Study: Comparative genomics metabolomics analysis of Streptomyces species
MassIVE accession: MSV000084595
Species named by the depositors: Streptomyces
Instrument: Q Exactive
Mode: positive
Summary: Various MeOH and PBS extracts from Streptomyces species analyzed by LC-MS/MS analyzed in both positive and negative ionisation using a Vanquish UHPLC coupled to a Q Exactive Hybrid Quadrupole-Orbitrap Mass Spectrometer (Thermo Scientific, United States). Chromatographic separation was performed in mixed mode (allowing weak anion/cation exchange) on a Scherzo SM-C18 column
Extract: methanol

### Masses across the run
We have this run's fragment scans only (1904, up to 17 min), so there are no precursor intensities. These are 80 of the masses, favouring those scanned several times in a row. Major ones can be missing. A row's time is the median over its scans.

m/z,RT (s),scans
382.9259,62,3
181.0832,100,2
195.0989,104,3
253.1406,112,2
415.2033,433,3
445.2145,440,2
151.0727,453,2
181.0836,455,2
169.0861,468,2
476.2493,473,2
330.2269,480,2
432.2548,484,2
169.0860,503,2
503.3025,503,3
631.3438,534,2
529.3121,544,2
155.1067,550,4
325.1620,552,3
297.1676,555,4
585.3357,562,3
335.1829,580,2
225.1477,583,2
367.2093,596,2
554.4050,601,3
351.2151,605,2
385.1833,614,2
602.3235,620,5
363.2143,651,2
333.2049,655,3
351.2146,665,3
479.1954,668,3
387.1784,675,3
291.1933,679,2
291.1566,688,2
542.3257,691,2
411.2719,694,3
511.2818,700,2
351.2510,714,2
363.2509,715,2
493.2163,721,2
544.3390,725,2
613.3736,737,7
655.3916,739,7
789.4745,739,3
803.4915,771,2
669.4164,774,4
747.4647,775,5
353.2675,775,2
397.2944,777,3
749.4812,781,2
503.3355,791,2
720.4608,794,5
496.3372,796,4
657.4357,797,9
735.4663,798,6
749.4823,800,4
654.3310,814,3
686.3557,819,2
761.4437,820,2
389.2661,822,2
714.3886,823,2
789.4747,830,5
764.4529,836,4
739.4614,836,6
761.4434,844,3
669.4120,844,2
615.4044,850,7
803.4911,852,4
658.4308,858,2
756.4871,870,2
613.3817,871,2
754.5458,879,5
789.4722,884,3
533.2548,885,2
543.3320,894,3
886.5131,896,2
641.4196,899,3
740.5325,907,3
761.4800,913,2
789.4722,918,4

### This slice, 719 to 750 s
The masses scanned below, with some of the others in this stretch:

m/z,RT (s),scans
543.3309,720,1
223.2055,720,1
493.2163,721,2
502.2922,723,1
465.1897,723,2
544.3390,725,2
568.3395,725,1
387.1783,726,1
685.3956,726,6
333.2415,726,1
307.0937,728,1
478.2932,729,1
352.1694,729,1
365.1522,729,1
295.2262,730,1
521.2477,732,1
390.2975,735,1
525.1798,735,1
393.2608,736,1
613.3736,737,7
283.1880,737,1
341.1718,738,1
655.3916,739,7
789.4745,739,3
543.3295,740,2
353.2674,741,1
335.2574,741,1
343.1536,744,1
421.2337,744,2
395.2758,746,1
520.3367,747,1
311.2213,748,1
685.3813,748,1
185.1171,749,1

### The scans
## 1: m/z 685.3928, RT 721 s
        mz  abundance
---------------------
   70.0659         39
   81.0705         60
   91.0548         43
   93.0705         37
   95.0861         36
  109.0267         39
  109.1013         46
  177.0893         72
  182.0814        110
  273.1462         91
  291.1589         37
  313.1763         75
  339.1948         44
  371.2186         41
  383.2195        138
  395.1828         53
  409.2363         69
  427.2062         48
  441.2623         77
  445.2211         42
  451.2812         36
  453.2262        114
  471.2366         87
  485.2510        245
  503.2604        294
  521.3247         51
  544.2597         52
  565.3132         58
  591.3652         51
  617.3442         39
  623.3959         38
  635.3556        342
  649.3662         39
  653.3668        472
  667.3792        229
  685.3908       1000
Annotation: Ion C37H58NaO10+, likely [M+Na]+ of C37H58O10; structure open. Estimated probability 0.81.
Peak assignments: m/z 81.0705 C6H9+ | m/z 91.0548 C7H7+ | m/z 93.0705 C7H9+ | m/z 95.0861 C7H11+ | m/z 109.0267 C4H6NaO2+ | m/z 109.1013 C8H13+ | m/z 177.0893 C9H14NaO2+ | m/z 273.1462 C15H22NaO3+ | m/z 291.1589 C17H23O4+ | m/z 339.1948 C20H28NaO3+ | m/z 383.2195 C22H32NaO4+ | m/z 395.1828 C22H28NaO5+ | m/z 409.2363 C24H34NaO4+ | m/z 441.2623 C25H38NaO5+ | m/z 445.2211 C23H34NaO7+ | m/z 453.2262 C25H34NaO6+ | m/z 471.2366 C25H36NaO7+ | m/z 485.2510 C26H38NaO7+ | m/z 521.3247 C31H46NaO5+ | m/z 565.3132 C32H46NaO7+ | m/z 591.3652 C35H52NaO6+ loss of C2H6O4 | m/z 653.3668 C36H54NaO9+ loss of CH4O | m/z 685.3908 C37H58NaO10+ (precursor)

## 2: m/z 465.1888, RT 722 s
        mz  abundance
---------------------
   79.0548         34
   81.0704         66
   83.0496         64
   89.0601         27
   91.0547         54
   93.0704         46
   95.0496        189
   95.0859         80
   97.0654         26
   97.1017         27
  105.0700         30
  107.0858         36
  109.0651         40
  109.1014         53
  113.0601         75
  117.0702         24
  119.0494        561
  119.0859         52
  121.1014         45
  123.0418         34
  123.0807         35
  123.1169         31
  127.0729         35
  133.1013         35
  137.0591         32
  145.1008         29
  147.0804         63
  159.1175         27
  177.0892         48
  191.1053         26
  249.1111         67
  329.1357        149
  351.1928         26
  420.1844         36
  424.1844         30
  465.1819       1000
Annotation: Low-mass fragments fit 147.0804 C10H11O+, 133.1013 C10H13+, 123.1169 C9H15+, 123.0807 C8H11O+, 121.1014 C9H13+, 119.0859 C9H11+, 113.0601 C6H9O2+, 109.1014 C8H13+, 109.0651 C7H9O+, 107.0858 C8H11+, 105.0700 C8H9+, 95.0859 C7H11+, 95.0496 C6H7O+, 93.0704 C7H9+, 91.0547 C7H7+, 83.0496 C5H7O+, 81.0704 C6H9+, 79.0548 C6H7+. Ranked ion formulas (unconfirmed): C25H30NaO7+, score 0.18.

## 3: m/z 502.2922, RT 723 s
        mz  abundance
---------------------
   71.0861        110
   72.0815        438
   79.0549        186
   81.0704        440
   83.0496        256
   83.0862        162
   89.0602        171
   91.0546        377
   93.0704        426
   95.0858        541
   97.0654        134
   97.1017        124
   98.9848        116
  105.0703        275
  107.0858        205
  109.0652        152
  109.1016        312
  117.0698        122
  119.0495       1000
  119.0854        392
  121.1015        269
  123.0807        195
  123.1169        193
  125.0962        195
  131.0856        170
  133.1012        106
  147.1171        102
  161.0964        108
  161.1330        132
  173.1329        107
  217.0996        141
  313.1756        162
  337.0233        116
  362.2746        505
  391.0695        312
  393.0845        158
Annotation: Ranked ion formulas (unconfirmed): C25H45NO7P+, score 0.51. If right, neutral C25H44NO7P, [M+H]+. If C25H45NO7P+: fragment formulas: 217.0996 C10H18O3P+, 173.1329 C13H17+, 161.1330 C12H17+, 161.0964 C11H13O+, 147.1171 C11H15+, 133.1012 C10H13+, 131.0856 C10H11+, 125.0962 C8H13O+, 123.1169 C9H15+, 123.0807 C8H11O+, 121.1015 C9H13+, 119.0854 C9H11+, 119.0495 C8H7O+, 117.0698 C9H9+, 109.1016 C8H13+, 109.0652 C7H9O+, 107.0858 C8H11+, 105.0703 C8H9+, 98.9848 H4O4P+, 97.1017 C7H13+, 97.0654 C6H9O+, 95.0858 C7H11+, 93.0704 C7H9+, 91.0546 C7H7+, 83.0862 C6H11+, 83.0496 C5H7O+, 81.0704 C6H9+, 79.0549 C6H7+, 72.0815 C4H10N+, 71.0861 C5H11+.

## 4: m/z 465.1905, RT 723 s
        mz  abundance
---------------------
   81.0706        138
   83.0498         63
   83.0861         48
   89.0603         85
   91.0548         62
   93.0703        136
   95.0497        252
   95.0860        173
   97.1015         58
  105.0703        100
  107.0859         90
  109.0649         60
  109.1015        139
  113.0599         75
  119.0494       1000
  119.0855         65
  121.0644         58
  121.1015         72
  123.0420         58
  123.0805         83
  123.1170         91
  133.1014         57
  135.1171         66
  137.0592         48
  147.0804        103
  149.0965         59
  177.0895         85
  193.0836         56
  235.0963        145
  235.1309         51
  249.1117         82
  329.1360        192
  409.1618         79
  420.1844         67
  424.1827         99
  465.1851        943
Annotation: Low-mass fragments fit 149.0965 C10H13O+, 147.0804 C10H11O+, 135.1171 C10H15+, 133.1014 C10H13+, 123.1170 C9H15+, 123.0805 C8H11O+, 121.1015 C9H13+, 119.0855 C9H11+, 113.0599 C6H9O2+, 109.1015 C8H13+, 109.0649 C7H9O+, 107.0859 C8H11+, 105.0703 C8H9+, 97.1015 C7H13+, 95.0860 C7H11+, 95.0497 C6H7O+, 93.0703 C7H9+, 91.0548 C7H7+, 89.0603 C4H9O2+, 83.0498 C5H7O+, 81.0706 C6H9+.

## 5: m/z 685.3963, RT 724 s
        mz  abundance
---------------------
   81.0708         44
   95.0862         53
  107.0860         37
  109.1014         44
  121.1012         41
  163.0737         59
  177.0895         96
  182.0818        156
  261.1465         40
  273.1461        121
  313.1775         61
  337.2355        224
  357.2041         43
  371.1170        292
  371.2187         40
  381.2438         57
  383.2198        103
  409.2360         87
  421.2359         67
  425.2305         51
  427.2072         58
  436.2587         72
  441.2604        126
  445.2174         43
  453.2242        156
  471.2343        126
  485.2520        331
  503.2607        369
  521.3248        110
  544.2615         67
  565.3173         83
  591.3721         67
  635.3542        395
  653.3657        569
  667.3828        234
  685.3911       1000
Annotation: Low-mass fragments fit 121.1012 C9H13+, 109.1014 C8H13+, 107.0860 C8H11+, 95.0862 C7H11+.

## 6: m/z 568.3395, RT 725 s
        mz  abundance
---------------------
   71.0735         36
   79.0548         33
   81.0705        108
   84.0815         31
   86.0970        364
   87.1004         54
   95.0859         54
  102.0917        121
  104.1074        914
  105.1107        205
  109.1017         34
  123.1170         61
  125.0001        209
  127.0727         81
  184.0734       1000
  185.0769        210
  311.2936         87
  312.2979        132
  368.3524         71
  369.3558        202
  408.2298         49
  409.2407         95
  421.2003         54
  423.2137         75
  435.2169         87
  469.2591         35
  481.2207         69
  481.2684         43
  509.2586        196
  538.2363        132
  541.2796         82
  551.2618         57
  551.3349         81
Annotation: Level 3: LPC 22:6 | C30H50NO7P | [M+H]+.
Peak assignments: m/z 81.0705 C6H9+ | m/z 86.0970 C5H12N+ | m/z 95.0859 C7H11+ | m/z 102.0917 C5H12NO+ | m/z 104.1074 C5H14NO+ | m/z 123.1170 C9H15+ | m/z 125.0001 C2H6O4P+ | m/z 184.0734 C5H15NO4P+ | m/z 368.3524 C23H46NO2+ | m/z 408.2298 C22H35NO4P+

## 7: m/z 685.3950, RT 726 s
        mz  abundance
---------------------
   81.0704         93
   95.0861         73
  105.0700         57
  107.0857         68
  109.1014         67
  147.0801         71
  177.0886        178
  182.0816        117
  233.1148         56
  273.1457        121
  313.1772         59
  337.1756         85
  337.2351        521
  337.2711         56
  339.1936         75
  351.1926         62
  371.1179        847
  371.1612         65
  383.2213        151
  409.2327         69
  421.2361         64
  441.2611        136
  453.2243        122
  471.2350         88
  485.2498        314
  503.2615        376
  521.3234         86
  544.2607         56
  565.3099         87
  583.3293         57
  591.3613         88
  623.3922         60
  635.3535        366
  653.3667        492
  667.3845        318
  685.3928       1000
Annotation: Tentative composition C37H58NaO10+. A better scan would help confirm this. Estimated probability 0.54.
Peak assignments: m/z 81.0704 C6H9+ | m/z 95.0861 C7H11+ | m/z 105.0700 C8H9+ | m/z 107.0857 C8H11+ | m/z 109.1014 C8H13+ | m/z 147.0801 C10H11O+ | m/z 177.0886 C9H14NaO2+ | m/z 233.1148 C12H18NaO3+ | m/z 313.1772 C18H26NaO3+ | m/z 337.2351 C18H34NaO4+ | m/z 337.2711 C19H38NaO3+ | m/z 339.1936 C20H28NaO3+ | m/z 421.2361 C25H34NaO4+ | m/z 441.2611 C25H38NaO5+ | m/z 453.2243 C25H34NaO6+ | m/z 471.2350 C25H36NaO7+ | m/z 503.2615 C26H40NaO8+ | m/z 521.3234 C31H46NaO5+ | m/z 583.3293 C34H47O8+ | m/z 623.3922 C36H56NaO7+ loss of CH2O3 | m/z 653.3667 C36H54NaO9+ loss of CH4O | m/z 667.3845 C37H56NaO9+ loss of H2O | m/z 685.3928 C37H58NaO10+ (precursor)

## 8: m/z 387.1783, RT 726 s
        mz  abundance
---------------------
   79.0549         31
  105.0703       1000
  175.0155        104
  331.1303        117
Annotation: Tentative composition C22H27O6+. Estimated probability 0.64.
Possible structures for C22H26O6 [M+H]+ (probability): Cc1ccc(C2OC3COC(c4ccc(C)cc4)OC3C(C(O)CO)O2)cc1 49% | other 51%
Peak assignments: m/z 105.0703 C8H9+

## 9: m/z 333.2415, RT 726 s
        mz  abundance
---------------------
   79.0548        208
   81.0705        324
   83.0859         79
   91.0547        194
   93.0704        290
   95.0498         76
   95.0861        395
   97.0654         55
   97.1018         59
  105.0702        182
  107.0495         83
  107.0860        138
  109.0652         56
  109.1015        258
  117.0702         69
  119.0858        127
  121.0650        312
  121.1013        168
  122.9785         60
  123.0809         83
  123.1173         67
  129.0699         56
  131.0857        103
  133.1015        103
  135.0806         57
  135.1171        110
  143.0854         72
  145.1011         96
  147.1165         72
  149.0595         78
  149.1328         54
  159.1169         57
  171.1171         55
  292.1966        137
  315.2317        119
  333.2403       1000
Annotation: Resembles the [M+H-H2O]+ spectrum of FA 18:4+1O (CCC=CCC1C(=O)C=CC1CCCCCCCC(=O)O, m/z 275.2006); the precursor differs by +C3H6O. Ion formula C21H33O3+. The link is tentative.
Peak assignments: m/z 79.0548 C6H7+ | m/z 81.0705 C6H9+ | m/z 91.0547 C7H7+ | m/z 93.0704 C7H9+ | m/z 95.0498 C6H7O+ | m/z 95.0861 C7H11+ | m/z 105.0702 C8H9+ | m/z 107.0495 C7H7O+ | m/z 107.0860 C8H11+ | m/z 109.0652 C7H9O+ | m/z 109.1015 C8H13+ | m/z 117.0702 C9H9+ | m/z 119.0858 C9H11+ | m/z 121.0650 C8H9O+ | m/z 121.1013 C9H13+ | m/z 123.0809 C8H11O+ | m/z 129.0699 C10H9+ | m/z 131.0857 C10H11+ | m/z 133.1015 C10H13+ | m/z 135.0806 C9H11O+ | m/z 135.1171 C10H15+ | m/z 143.0854 C11H11+ | m/z 145.1011 C11H13+ | m/z 147.1165 C11H15+ | m/z 149.1328 C11H17+ | m/z 159.1169 C12H15+ | m/z 171.1171 C13H15+ | m/z 315.2317 C21H31O2+ loss of H2O | m/z 333.2403 C21H33O3+ (precursor)

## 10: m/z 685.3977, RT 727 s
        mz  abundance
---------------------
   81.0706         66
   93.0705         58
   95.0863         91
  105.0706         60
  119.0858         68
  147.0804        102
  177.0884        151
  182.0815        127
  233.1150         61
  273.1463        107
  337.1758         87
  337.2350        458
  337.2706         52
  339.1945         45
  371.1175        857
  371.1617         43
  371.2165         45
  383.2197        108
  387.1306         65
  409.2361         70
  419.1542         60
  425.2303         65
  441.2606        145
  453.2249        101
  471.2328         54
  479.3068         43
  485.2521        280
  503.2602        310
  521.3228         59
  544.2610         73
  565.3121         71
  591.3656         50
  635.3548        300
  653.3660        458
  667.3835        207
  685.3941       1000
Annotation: Low-mass fragments fit 147.0804 C10H11O+, 119.0858 C9H11+, 105.0706 C8H9+, 93.0705 C7H9+, 81.0706 C6H9+.

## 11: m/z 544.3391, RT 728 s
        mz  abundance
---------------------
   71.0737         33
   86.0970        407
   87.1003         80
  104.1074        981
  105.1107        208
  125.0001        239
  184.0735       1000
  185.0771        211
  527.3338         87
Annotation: Level 3: LPC 20:4 | C28H50NO7P | [M+H]+.
Peak assignments: m/z 86.0970 C5H12N+ | m/z 104.1074 C5H14NO+ | m/z 125.0001 C2H6O4P+ | m/z 184.0735 C5H15NO4P+

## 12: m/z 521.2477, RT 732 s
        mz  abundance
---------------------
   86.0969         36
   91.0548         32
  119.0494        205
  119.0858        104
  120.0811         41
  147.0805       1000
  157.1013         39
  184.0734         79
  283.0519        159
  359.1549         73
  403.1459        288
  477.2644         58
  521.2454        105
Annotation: Low-mass fragments fit 147.0805 C10H11O+, 119.0858 C9H11+.

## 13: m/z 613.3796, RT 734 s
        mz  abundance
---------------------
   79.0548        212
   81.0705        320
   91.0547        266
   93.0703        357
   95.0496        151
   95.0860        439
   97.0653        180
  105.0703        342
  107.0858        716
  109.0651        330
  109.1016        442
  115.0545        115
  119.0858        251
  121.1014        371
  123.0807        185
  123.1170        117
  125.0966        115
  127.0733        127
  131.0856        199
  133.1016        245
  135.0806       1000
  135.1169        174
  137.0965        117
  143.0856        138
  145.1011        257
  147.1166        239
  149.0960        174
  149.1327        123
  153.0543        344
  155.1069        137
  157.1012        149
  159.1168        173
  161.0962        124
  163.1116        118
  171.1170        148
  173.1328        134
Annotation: Ranked ion formulas (unconfirmed): C29H57O13+, score 0.76. If right, neutral C29H56O13, [M+H]+. If C29H57O13+: assigned product ions: 173.1328 C13H17+, 171.1170 C13H15+, 163.1116 C11H15O+, 161.0962 C11H13O+, 159.1168 C12H15+, 157.1012 C12H13+, 155.1069 C9H15O2+, 153.0543 C8H9O3+, 149.1327 C11H17+, 149.0960 C10H13O+, 147.1166 C11H15+, 145.1011 C11H13+, 143.0856 C11H11+, 137.0965 C9H13O+, 135.1169 C10H15+, 135.0806 C9H11O+, 133.1016 C10H13+, 131.0856 C10H11+, 125.0966 C8H13O+, 123.1170 C9H15+, 123.0807 C8H11O+, 121.1014 C9H13+, 119.0858 C9H11+, 115.0545 C9H7+, 109.1016 C8H13+, 109.0651 C7H9O+, 107.0858 C8H11+, 105.0703 C8H9+, 97.0653 C6H9O+, 95.0860 C7H11+, 95.0496 C6H7O+, 93.0703 C7H9+, 91.0547 C7H7+, 81.0705 C6H9+, 79.0548 C6H7+.

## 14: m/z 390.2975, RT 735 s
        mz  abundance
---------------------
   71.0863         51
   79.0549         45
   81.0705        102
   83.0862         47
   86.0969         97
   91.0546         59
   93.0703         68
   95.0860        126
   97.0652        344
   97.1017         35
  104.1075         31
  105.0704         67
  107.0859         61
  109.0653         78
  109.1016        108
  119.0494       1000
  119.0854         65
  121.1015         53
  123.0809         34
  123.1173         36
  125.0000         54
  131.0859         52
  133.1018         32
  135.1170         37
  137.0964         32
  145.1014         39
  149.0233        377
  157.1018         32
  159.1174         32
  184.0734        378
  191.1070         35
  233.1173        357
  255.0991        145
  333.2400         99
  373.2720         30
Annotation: Low-mass fragments fit 131.0859 C10H11+, 121.1015 C9H13+, 119.0854 C9H11+, 109.1016 C8H13+, 109.0653 C7H9O+, 107.0859 C8H11+, 105.0704 C8H9+, 97.0652 C6H9O+, 95.0860 C7H11+, 93.0703 C7H9+, 91.0546 C7H7+, 86.0969 C5H12N+, 81.0705 C6H9+.

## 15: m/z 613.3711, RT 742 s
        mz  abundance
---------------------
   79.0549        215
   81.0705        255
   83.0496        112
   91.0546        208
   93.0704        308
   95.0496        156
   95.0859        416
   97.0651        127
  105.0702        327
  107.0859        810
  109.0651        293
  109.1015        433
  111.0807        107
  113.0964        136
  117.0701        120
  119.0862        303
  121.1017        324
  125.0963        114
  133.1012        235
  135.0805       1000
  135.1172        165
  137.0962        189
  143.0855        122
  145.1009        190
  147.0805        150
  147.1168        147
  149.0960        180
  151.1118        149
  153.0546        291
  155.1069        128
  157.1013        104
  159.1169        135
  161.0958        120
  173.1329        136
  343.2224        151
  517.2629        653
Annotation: Tentative composition C36H53O8+. Estimated probability 0.78.
Peak assignments: m/z 79.0549 C6H7+ | m/z 81.0705 C6H9+ | m/z 83.0496 C5H7O+ | m/z 91.0546 C7H7+ | m/z 93.0704 C7H9+ | m/z 95.0496 C6H7O+ | m/z 95.0859 C7H11+ | m/z 97.0651 C6H9O+ | m/z 105.0702 C8H9+ | m/z 107.0859 C8H11+ | m/z 109.0651 C7H9O+ | m/z 109.1015 C8H13+ | m/z 111.0807 C7H11O+ | m/z 113.0964 C7H13O+ | m/z 117.0701 C9H9+ | m/z 119.0862 C9H11+ | m/z 121.1017 C9H13+ | m/z 125.0963 C8H13O+ | m/z 133.1012 C10H13+ | m/z 135.0805 C9H11O+ | m/z 135.1172 C10H15+ | m/z 137.0962 C9H13O+ | m/z 143.0855 C11H11+ | m/z 145.1009 C11H13+ | m/z 147.0805 C10H11O+ | m/z 147.1168 C11H15+ | m/z 149.0960 C10H13O+ | m/z 151.1118 C10H15O+ | m/z 153.0546 C8H9O3+ | m/z 155.1069 C9H15O2+ | m/z 157.1013 C12H13+ | m/z 159.1169 C12H15+ | m/z 161.0958 C11H13O+ | m/z 173.1329 C13H17+

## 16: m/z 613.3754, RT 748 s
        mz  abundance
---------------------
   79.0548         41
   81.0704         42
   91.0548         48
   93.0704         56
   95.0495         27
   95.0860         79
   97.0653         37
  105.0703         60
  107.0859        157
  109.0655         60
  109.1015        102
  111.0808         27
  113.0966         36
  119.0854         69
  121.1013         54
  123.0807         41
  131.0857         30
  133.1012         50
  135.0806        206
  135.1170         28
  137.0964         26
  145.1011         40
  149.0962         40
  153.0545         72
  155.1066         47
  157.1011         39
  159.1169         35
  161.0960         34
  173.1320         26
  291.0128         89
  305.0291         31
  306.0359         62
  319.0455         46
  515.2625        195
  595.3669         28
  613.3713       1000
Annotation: Precursor loses H2O to 595.3669. Low-mass fragments fit 161.0960 C11H13O+, 159.1169 C12H15+, 157.1011 C12H13+, 153.0545 C8H9O3+, 149.0962 C10H13O+, 145.1011 C11H13+, 137.0964 C9H13O+, 135.1170 C10H15+, 135.0806 C9H11O+, 133.1012 C10H13+, 131.0857 C10H11+, 123.0807 C8H11O+, 121.1013 C9H13+, 119.0854 C9H11+, 113.0966 C7H13O+, 111.0808 C7H11O+, 109.1015 C8H13+, 109.0655 C7H9O+, 107.0859 C8H11+, 105.0703 C8H9+, 97.0653 C6H9O+, 95.0860 C7H11+, 95.0495 C6H7O+, 93.0704 C7H9+, 91.0548 C7H7+, 81.0704 C6H9+, 79.0548 C6H7+. Commonly read as 91.0548 (benzyl or tropylium), though other structures fit.

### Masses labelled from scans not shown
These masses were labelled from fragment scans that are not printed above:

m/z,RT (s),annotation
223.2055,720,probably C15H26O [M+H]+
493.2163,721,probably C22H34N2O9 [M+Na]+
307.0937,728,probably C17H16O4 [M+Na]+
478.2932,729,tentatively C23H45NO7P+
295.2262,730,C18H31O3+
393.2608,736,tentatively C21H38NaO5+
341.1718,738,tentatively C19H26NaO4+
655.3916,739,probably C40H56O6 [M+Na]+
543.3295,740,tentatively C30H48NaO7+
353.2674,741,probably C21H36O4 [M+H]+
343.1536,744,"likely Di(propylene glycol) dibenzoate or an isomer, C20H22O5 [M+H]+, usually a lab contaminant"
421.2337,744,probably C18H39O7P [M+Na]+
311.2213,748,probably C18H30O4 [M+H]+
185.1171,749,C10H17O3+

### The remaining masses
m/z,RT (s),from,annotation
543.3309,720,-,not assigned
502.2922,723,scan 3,not assigned
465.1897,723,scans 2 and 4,not assigned
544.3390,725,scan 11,"LPC 20:4, C28H50NO7P [M+H]+"
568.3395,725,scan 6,"LPC 22:6, C30H50NO7P [M+H]+"
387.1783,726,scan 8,tentatively C22H27O6+
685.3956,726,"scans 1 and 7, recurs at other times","probably C37H58O10 [M+Na]+ (perhaps background, or a peak's tail)"
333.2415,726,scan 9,C21H33O3+
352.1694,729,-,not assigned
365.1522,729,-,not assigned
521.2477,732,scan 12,not assigned
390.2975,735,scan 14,not assigned
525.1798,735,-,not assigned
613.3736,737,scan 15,tentatively C36H53O8+
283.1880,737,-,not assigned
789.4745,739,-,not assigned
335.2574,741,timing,probably [M+H-H2O]+ of the molecule that gives 353.2674 (C21H36O4)
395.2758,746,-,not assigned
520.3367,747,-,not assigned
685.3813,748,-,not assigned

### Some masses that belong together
- At 741 s, 2 masses probably come from one molecule, C21H36O4: 353.2674 [M+H]+ and 335.2574 [M+H-H2O]+.